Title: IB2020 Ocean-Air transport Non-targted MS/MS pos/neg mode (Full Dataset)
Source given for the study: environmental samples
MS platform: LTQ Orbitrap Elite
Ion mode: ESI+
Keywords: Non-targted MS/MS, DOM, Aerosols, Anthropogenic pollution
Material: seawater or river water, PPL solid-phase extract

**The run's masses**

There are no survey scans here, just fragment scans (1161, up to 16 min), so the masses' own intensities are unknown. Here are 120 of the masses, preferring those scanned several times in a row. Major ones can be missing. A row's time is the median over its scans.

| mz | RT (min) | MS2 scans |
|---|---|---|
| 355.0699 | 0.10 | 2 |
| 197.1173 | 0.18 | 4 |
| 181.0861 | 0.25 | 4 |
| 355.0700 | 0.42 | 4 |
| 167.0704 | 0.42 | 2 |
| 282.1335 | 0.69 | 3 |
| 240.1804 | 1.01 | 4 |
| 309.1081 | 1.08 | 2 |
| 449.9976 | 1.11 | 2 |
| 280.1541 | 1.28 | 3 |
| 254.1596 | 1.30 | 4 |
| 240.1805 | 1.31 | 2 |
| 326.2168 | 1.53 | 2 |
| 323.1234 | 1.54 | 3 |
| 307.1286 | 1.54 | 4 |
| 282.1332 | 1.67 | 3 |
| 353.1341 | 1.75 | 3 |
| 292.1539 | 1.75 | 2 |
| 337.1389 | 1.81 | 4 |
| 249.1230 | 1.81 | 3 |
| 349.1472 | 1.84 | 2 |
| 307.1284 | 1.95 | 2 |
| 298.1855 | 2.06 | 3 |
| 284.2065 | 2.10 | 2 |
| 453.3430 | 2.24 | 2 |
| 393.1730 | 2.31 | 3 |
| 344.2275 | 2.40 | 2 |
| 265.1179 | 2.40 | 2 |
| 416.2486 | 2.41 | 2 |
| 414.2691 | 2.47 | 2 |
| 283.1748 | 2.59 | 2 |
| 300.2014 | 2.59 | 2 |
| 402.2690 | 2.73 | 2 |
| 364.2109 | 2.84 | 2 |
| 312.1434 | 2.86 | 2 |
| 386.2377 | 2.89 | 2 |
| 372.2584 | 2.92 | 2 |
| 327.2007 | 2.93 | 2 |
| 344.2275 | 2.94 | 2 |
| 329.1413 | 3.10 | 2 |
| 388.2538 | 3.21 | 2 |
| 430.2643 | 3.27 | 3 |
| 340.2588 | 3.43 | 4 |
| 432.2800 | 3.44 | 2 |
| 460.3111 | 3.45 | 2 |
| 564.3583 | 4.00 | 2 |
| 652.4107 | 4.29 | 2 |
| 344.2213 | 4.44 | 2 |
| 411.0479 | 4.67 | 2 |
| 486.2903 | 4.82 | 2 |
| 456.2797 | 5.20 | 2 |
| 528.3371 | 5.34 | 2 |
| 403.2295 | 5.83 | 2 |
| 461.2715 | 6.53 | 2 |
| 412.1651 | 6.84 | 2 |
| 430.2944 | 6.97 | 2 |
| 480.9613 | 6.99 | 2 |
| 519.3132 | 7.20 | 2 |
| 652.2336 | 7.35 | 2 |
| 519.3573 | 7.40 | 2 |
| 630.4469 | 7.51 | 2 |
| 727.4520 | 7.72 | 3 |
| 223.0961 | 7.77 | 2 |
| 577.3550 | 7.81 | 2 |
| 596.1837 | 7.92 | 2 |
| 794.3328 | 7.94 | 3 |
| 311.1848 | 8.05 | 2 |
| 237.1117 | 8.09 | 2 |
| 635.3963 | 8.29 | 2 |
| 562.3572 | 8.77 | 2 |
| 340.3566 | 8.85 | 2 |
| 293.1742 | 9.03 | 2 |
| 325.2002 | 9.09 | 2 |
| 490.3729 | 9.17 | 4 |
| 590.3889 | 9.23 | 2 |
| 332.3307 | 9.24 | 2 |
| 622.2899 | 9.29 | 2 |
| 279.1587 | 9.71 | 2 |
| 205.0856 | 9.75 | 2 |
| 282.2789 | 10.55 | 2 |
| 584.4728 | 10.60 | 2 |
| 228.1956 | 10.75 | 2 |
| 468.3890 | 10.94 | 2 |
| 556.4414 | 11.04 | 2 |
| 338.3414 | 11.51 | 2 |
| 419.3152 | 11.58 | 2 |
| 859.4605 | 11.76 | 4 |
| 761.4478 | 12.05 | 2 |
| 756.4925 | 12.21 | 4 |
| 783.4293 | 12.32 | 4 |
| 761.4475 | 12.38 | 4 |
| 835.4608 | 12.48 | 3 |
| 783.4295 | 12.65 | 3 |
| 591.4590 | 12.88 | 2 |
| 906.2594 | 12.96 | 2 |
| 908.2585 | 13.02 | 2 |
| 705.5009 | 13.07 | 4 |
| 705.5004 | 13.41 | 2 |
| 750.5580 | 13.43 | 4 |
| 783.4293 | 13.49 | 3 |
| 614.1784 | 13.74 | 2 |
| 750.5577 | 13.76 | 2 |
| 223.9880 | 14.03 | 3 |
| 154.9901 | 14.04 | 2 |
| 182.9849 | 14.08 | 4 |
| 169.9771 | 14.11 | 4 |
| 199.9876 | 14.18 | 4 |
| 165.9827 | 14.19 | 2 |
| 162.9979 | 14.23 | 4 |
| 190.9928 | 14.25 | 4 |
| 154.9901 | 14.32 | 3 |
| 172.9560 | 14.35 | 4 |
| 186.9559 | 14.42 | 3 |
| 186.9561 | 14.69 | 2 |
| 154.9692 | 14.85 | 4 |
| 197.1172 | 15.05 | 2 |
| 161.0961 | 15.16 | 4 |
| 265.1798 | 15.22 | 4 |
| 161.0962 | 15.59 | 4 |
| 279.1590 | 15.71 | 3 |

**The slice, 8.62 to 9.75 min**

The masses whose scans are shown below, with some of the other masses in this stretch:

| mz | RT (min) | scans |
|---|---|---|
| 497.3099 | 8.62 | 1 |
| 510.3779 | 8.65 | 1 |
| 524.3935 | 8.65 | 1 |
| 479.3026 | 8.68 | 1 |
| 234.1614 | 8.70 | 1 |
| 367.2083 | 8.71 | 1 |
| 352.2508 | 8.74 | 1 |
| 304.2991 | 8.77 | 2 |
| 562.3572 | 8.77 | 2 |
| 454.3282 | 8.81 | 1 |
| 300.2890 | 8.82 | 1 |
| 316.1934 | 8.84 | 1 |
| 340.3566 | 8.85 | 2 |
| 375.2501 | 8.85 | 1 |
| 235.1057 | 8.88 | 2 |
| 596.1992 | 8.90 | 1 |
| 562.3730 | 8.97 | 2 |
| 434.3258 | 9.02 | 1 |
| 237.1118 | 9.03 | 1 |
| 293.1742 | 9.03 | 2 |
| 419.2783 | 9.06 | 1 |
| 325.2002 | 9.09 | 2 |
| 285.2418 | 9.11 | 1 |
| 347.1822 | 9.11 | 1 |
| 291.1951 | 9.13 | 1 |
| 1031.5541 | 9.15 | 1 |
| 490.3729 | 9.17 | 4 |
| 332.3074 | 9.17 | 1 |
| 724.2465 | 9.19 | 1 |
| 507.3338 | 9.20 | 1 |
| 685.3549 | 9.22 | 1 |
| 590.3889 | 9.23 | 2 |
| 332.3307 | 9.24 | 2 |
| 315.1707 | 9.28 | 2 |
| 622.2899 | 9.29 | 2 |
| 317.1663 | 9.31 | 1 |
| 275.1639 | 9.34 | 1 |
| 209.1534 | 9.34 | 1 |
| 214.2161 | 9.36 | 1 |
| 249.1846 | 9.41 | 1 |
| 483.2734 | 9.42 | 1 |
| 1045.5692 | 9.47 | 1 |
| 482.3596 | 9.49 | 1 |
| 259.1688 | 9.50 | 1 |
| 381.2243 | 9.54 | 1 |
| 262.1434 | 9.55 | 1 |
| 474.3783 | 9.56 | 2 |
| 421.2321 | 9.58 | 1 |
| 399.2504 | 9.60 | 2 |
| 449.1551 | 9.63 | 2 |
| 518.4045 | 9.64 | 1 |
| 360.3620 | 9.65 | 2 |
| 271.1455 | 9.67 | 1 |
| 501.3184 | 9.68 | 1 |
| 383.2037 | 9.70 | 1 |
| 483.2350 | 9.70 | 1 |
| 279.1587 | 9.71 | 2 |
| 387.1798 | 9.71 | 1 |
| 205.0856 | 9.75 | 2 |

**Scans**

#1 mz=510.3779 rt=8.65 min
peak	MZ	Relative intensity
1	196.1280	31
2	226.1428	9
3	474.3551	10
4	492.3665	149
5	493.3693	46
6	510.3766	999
Assigned product ions: 492.3665 C29H50NO5+, 474.3551 C29H48NO4+, 226.1428 C12H20NO3+. Ion formula C29H52NO6+; adduct and structure open.
Ranked candidates for C29H51NO6 [M+H]+: CCCCCCCCCCCCCCCCCC1(C)OC(=O)C(CN2C(=O)CCC2C(=O)OC)C1O 11% | CCCCCCCC(O)CCCCCCC(C(=O)O)C(O)CCC1(O)CC(CC2=CCN=C2)CC1O 7% | other 82%

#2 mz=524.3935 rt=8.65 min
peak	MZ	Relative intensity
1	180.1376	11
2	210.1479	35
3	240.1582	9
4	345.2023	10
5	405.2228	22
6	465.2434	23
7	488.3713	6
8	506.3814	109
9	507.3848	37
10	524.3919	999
Assigned ions: 506.3814 C30H52NO5+, 240.1582 C13H22NO3+, 210.1479 C12H20NO2+, 180.1376 C11H18NO+. Ion formula C30H54NO6+; adduct and structure open.

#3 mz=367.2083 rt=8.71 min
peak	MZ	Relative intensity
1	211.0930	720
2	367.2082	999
Ion C18H32NaO6+, likely [M+Na]+ of C18H32O6; structure open.

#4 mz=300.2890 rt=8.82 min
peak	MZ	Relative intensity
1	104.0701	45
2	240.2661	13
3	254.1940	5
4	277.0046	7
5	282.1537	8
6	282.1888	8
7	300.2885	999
Ion formula C18H38NO2+; adduct and structure open.

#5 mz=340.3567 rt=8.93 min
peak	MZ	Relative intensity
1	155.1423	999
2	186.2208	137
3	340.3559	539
Assigned ions: 186.2208 C12H28N+, 155.1423 C10H19O+. Ion formula C22H46NO+; adduct and structure open.

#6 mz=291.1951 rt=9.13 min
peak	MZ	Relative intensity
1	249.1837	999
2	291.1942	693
Neutral losses: C2H2O to 249.1837. [M+H]+ of C18H26O3, probably Octinoxate, CCCCC(CC)COC(=O)C=Cc1ccc(OC)cc1. This scan alone may not settle the call.
Ranked candidates for C18H26O3 [M+H]+: Octinoxate, CCCCC(CC)COC(=O)C=Cc1ccc(OC)cc1 83% | COc1cc(C)c(OC(C)=O)c2c1C(C)CCC2C(C)C 4% | other 13%

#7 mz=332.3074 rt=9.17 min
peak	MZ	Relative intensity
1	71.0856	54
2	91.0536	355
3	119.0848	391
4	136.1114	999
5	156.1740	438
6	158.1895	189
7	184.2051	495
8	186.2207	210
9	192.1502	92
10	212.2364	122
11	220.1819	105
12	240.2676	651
Fragments with one fitting formula: 158.1895 C10H24N+, 156.1740 C10H22N+, 119.0848 C9H11+, 91.0536 C7H7+, 71.0856 C5H11+. Ranked ion formulas (unconfirmed): C20H43ClN+, score 0.12. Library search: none.

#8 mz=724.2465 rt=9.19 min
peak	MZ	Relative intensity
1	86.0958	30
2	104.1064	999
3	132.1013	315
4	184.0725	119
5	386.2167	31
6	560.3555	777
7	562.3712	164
Fragments with one fitting formula: 132.1013 C6H14NO2+, 104.1064 C5H14NO+. No confident formula. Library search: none.

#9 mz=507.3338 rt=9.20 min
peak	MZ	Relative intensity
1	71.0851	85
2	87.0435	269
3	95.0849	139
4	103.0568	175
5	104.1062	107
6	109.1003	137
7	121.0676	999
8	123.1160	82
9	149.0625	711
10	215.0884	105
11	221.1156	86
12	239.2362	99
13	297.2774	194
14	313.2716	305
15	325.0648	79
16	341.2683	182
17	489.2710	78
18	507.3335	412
Fragments with one fitting formula: 109.1003 C8H13+, 104.1062 C5H14NO+, 95.0849 C7H11+, 87.0435 C4H7O2+, 71.0851 C5H11+. No confident formula. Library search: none.

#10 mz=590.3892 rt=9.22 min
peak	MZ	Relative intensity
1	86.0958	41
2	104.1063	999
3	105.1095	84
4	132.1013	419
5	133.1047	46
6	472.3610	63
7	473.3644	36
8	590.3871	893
Fragments with one fitting formula: 132.1013 C6H14NO2+, 104.1063 C5H14NO+. Ranked ion formulas (unconfirmed): C30H56NO10+, score 0.74. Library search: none.

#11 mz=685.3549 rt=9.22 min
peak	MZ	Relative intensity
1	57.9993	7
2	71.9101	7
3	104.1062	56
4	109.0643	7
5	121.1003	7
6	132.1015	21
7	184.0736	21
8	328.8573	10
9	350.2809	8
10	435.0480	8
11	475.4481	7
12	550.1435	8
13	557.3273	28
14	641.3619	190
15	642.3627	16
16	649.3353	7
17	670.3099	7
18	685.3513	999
Neutral losses: CO2 to 641.3619. Ion C36H54NaO11+, likely [M+Na]+ of C36H54O11; structure open.

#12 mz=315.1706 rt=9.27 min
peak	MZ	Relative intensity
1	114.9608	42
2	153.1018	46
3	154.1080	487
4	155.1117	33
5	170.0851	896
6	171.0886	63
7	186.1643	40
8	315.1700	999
Fragments with one fitting formula: 154.1080 C6H12N5+, 153.1018 C8H13N2O+. No confident formula. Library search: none.

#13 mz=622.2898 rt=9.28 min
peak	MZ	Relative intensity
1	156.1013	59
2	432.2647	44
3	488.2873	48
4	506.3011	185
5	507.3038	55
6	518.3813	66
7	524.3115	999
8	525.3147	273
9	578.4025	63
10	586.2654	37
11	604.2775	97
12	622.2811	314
Neutral losses: H3PO4 to 524.3115. Fragments with one fitting formula: 156.1013 C8H14NO2+. Ranked ion formulas (unconfirmed): C33H46NNaO7P+, score 0.37. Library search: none.

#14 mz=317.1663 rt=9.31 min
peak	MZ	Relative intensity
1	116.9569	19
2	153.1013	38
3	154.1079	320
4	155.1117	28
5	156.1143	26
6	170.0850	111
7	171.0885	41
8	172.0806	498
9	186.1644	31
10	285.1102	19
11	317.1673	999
Fragments with one fitting formula: 154.1079 C6H12N5+, 153.1013 C8H13N2O+. No confident formula. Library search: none.

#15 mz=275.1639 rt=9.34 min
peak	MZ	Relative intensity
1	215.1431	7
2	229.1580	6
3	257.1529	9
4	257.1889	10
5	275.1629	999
Neutral losses: H2O to 257.1529, CH2O2 to 229.1580, C2H4O2 to 215.1431. Ion formula C17H23O3+; adduct and structure open. This scan alone may not settle the call.

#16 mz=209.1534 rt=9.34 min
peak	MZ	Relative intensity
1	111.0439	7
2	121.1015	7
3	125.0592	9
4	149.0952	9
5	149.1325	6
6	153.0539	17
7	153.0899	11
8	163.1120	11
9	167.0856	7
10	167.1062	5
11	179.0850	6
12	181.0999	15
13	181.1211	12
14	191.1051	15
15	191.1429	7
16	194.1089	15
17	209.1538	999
Neutral losses: H2O to 191.1429, C2H4 to 181.1211, C2H6O to 163.1120, C4H8 to 153.0899. Ion formula C13H21O2+; adduct and structure open. This scan alone may not settle the call.

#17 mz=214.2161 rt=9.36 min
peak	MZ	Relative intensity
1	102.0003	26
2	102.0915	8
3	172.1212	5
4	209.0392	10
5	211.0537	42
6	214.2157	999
Ion formula C13H28NO+; adduct and structure open. This scan alone may not settle the call.

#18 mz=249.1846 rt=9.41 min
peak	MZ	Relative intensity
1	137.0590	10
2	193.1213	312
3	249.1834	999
Neutral losses: C4H8 to 193.1213. [M+H]+ of C16H24O2, probably 3',5'-Bis(tert-butyl)-4'-hydroxyacetophenone, CC(=O)c1cc(C(C)(C)C)c(O)c(C(C)(C)C)c1.
Ranked candidates for C16H24O2 [M+H]+: 3',5'-Bis(tert-butyl)-4'-hydroxyacetophenone, CC(=O)c1cc(C(C)(C)C)c(O)c(C(C)(C)C)c1 85% | 1-(3,5-dibutyl-4-hydroxyphenyl)ethanone, CCCCc1cc(C(C)=O)cc(CCCC)c1O 4% | other 11%

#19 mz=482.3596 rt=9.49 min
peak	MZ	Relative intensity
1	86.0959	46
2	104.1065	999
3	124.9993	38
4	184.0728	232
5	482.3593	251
Assigned product ions: 184.0728 C5H15NO4P+, 104.1065 C5H14NO+, 86.0959 C5H12N+. Likely the lipid LPC O-16:0 (C24H52NO6P, [M+H]+).

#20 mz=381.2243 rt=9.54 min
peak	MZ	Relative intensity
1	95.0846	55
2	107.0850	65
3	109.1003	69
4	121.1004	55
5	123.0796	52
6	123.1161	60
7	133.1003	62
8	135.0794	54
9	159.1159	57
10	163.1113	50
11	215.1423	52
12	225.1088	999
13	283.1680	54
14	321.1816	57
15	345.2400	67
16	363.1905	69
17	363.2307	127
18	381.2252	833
Fragments with one fitting formula: 159.1159 C12H15+, 133.1003 C10H13+, 123.1161 C9H15+, 109.1003 C8H13+, 107.0850 C8H11+. No confident formula. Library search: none.

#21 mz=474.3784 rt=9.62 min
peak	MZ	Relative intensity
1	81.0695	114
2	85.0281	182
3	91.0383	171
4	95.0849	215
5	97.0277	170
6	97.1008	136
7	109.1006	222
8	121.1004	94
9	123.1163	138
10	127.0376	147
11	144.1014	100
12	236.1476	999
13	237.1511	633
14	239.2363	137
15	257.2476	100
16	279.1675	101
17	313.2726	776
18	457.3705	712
Peaks explained: 313.2726 C19H37O3+, 236.1476 C10H22NO5+, 109.1006 C8H13+. Lipid: LDGTS 16:0 (C26H51NO6, [M+H]+).

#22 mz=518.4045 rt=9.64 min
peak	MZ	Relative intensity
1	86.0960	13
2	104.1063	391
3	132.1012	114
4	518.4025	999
Fragment formulas: 132.1012 C6H14NO2+, 104.1063 C5H14NO+. Tentatively LDGCC 18:0, CCCCCCCCCCCCCCCCCC(=O)OCC(O)COC(OCC[N+](C)(C)C)C(=O)[O-] or a related isomer (C28H55NO7, [M+H]+).

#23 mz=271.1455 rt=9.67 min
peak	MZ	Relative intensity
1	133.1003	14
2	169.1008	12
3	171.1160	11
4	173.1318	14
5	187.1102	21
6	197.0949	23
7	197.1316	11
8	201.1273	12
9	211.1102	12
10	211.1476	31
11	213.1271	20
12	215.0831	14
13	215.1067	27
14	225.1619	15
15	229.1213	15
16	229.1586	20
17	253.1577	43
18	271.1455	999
Reads as calcium adduct ion (CaC12H25NO3+).

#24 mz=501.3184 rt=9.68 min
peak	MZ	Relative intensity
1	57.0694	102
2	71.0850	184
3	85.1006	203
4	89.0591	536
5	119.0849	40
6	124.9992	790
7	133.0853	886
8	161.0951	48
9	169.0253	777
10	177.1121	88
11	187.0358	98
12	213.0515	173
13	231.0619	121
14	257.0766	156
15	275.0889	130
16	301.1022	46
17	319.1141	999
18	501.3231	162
Fragment formulas: 319.1141 C10H24O9P+, 169.0253 C4H10O5P+, 133.0853 C6H13O3+, 124.9992 C2H6O4P+. Tentatively CCCCCCCCCCCCCOCCOCCOCCOCCOCCOP(=O)(O)O or a related isomer (C23H49O9P, [M+H]+).
Ranked candidates for C23H49O9P [M+H]+: CCCCCCCCCCCCCOCCOCCOCCOCCOCCOP(=O)(O)O 21% | other 79%

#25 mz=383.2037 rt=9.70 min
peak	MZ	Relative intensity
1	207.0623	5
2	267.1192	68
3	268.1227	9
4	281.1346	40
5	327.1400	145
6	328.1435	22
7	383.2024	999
Neutral losses: C4H8 to 327.1400. [M+Na]+ of C18H32O7, probably Tributyl citrate, CCCCOC(=O)CC(O)(CC(=O)OCCCC)C(=O)OCCCC. Class: Carboxylic acids and derivatives.
Ranked candidates for C18H32O7 [M+Na]+: Tributyl citrate, CCCCOC(=O)CC(O)(CC(=O)OCCCC)C(=O)OCCCC 86% | tris(2-methylpropyl) 2-hydroxypropane-1,2,3-tricarboxylate, CC(C)COC(=O)CC(O)(CC(=O)OCC(C)C)C(=O)OCC(C)C 6% | other 8%

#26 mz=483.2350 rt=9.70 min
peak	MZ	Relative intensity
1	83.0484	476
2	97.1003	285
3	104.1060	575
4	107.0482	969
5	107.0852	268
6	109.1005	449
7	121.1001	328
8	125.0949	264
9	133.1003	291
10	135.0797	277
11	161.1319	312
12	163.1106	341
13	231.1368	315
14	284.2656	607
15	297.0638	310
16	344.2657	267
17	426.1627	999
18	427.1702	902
Neutral losses: C4H8 to 427.1702. Fragments with one fitting formula: 163.1106 C11H15O+, 109.1005 C8H13+, 107.0482 C7H7O+, 104.1060 C5H14NO+, 83.0484 C5H7O+. No confident formula. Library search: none.

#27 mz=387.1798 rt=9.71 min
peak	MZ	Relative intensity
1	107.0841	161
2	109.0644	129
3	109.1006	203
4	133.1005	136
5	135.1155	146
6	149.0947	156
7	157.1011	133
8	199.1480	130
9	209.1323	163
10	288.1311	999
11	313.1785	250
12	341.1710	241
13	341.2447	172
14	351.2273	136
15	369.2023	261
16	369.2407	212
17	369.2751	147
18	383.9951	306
Neutral losses: C2H2O3 to 313.1785. Fragment formulas: 313.1785 C20H25O3+, 209.1323 C16H17+, 149.0947 C10H13O+, 135.1155 C10H15+, 109.1006 C8H13+, 107.0841 C8H11+. Ion formula C22H27O6+; adduct and structure open.

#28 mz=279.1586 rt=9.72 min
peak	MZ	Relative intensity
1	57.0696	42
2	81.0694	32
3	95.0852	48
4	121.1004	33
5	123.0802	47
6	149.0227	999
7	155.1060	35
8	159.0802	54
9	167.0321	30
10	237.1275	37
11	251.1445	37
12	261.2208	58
Peaks explained: 159.0802 C11H11O+, 149.0227 C8H5O3+, 95.0852 C7H11+. Ion C16H23O4+, likely [M+H]+ of C16H22O4; structure open.
Ranked candidates for C16H22O4 [M+H]+: Dibutyl phthalate, CCCCOC(=O)c1ccccc1C(=O)OCCCC 16% | Diisobutyl phthalate, CC(C)COC(=O)c1ccccc1C(=O)OCC(C)C 8% | MEHP, CCCCC(CC)COC(=O)c1ccccc1C(=O)O 6% | Octyl hydrogen phthalate, CCCCCCCCOC(=O)c1ccccc1C(=O)O 5% | di-sec-butyl phthalate, CCC(C)OC(=O)c1ccccc1C(=O)OC(C)CC 4% | other 61%

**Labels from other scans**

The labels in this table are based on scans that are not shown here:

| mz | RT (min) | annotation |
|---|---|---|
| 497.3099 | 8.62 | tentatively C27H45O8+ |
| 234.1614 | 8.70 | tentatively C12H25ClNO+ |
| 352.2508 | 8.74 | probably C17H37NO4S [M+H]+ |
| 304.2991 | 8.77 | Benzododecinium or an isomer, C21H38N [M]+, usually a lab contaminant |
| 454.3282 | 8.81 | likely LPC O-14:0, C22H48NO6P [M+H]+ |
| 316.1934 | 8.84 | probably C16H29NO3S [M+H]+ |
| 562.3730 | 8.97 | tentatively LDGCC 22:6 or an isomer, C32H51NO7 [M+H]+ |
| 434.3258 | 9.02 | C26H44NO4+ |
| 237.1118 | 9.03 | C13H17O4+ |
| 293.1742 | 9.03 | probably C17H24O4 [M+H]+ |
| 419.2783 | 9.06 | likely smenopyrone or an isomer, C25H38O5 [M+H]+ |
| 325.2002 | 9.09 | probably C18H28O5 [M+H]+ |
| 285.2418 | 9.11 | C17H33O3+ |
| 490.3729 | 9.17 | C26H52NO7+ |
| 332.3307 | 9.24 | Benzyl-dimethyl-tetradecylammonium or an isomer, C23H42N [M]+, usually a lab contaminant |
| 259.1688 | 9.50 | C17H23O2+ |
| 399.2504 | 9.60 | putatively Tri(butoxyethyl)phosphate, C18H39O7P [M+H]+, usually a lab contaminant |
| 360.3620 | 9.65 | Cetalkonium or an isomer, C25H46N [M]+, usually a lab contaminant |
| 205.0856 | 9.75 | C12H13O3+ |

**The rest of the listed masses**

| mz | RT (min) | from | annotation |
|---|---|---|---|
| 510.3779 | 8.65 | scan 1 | C29H52NO6+ |
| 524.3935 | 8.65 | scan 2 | C30H54NO6+ |
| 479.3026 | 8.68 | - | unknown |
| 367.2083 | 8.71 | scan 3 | probably C18H32O6 [M+Na]+ |
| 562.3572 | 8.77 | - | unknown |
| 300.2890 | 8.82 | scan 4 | C18H38NO2+ |
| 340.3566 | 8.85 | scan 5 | C22H46NO+ |
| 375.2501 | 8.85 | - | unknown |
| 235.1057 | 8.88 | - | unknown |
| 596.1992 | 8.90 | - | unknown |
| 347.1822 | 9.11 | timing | probably [M+Na]+ of the molecule that gives 325.2002 (C18H28O5) |
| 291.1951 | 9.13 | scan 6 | likely Octinoxate, C18H26O3 [M+H]+, usually a lab contaminant |
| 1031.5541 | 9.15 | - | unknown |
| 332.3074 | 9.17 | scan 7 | unknown |
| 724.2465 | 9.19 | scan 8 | unknown |
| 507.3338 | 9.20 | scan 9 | unknown |
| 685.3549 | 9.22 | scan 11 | probably C36H54O11 [M+Na]+ |
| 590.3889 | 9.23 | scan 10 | unknown |
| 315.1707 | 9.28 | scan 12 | unknown |
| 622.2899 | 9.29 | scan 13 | unknown |
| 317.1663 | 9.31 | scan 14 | unknown |
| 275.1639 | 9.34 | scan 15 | probably C17H23O3+ |
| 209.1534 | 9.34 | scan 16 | probably C13H21O2+ |
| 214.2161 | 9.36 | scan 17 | probably C13H28NO+ |
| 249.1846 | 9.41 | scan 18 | likely 3',5'-Bis(tert-butyl)-4'-hydroxyacetophenone, C16H24O2 [M+H]+, usually a lab contaminant |
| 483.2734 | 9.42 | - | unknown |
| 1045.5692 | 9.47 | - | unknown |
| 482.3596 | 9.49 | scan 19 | likely LPC O-16:0, C24H52NO6P [M+H]+ |
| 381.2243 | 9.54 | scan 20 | unknown |
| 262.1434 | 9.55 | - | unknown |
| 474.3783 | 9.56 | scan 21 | LDGTS 16:0, C26H51NO6 [M+H]+ |
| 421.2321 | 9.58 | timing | probably [M+Na]+ of the molecule that gives 399.2504 (putatively Tri(butoxyethyl)phosphate), usually a lab contaminant |
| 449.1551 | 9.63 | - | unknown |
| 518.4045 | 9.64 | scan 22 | tentatively LDGCC 18:0 or an isomer, C28H55NO7 [M+H]+ |
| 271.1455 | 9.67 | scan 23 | probably a calcium adduct ion |
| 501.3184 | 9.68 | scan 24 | tentatively CCCCCCCCCCCCCOCCOCCOCCOCCOCCOP(=O)(O)O or an isomer, C23H49O9P [M+H]+, usually a lab contaminant |
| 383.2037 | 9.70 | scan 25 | likely Tributyl citrate, C18H32O7 [M+Na]+, usually a lab contaminant |
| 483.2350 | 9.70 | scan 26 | unknown |
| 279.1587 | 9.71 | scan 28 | probably C16H22O4 [M+H]+ |
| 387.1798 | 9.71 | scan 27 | probably C22H27O6+ |

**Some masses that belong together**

- At 9.09 min, 2 masses probably come from one molecule, C18H28O5: 325.2002 [M+H]+ and 347.1822 [M+Na]+.
- At 9.60 min, 2 masses probably come from one molecule, putatively Tri(butoxyethyl)phosphate (C18H39O7P), usually a lab contaminant: 399.2504 [M+H]+ and 421.2321 [M+Na]+.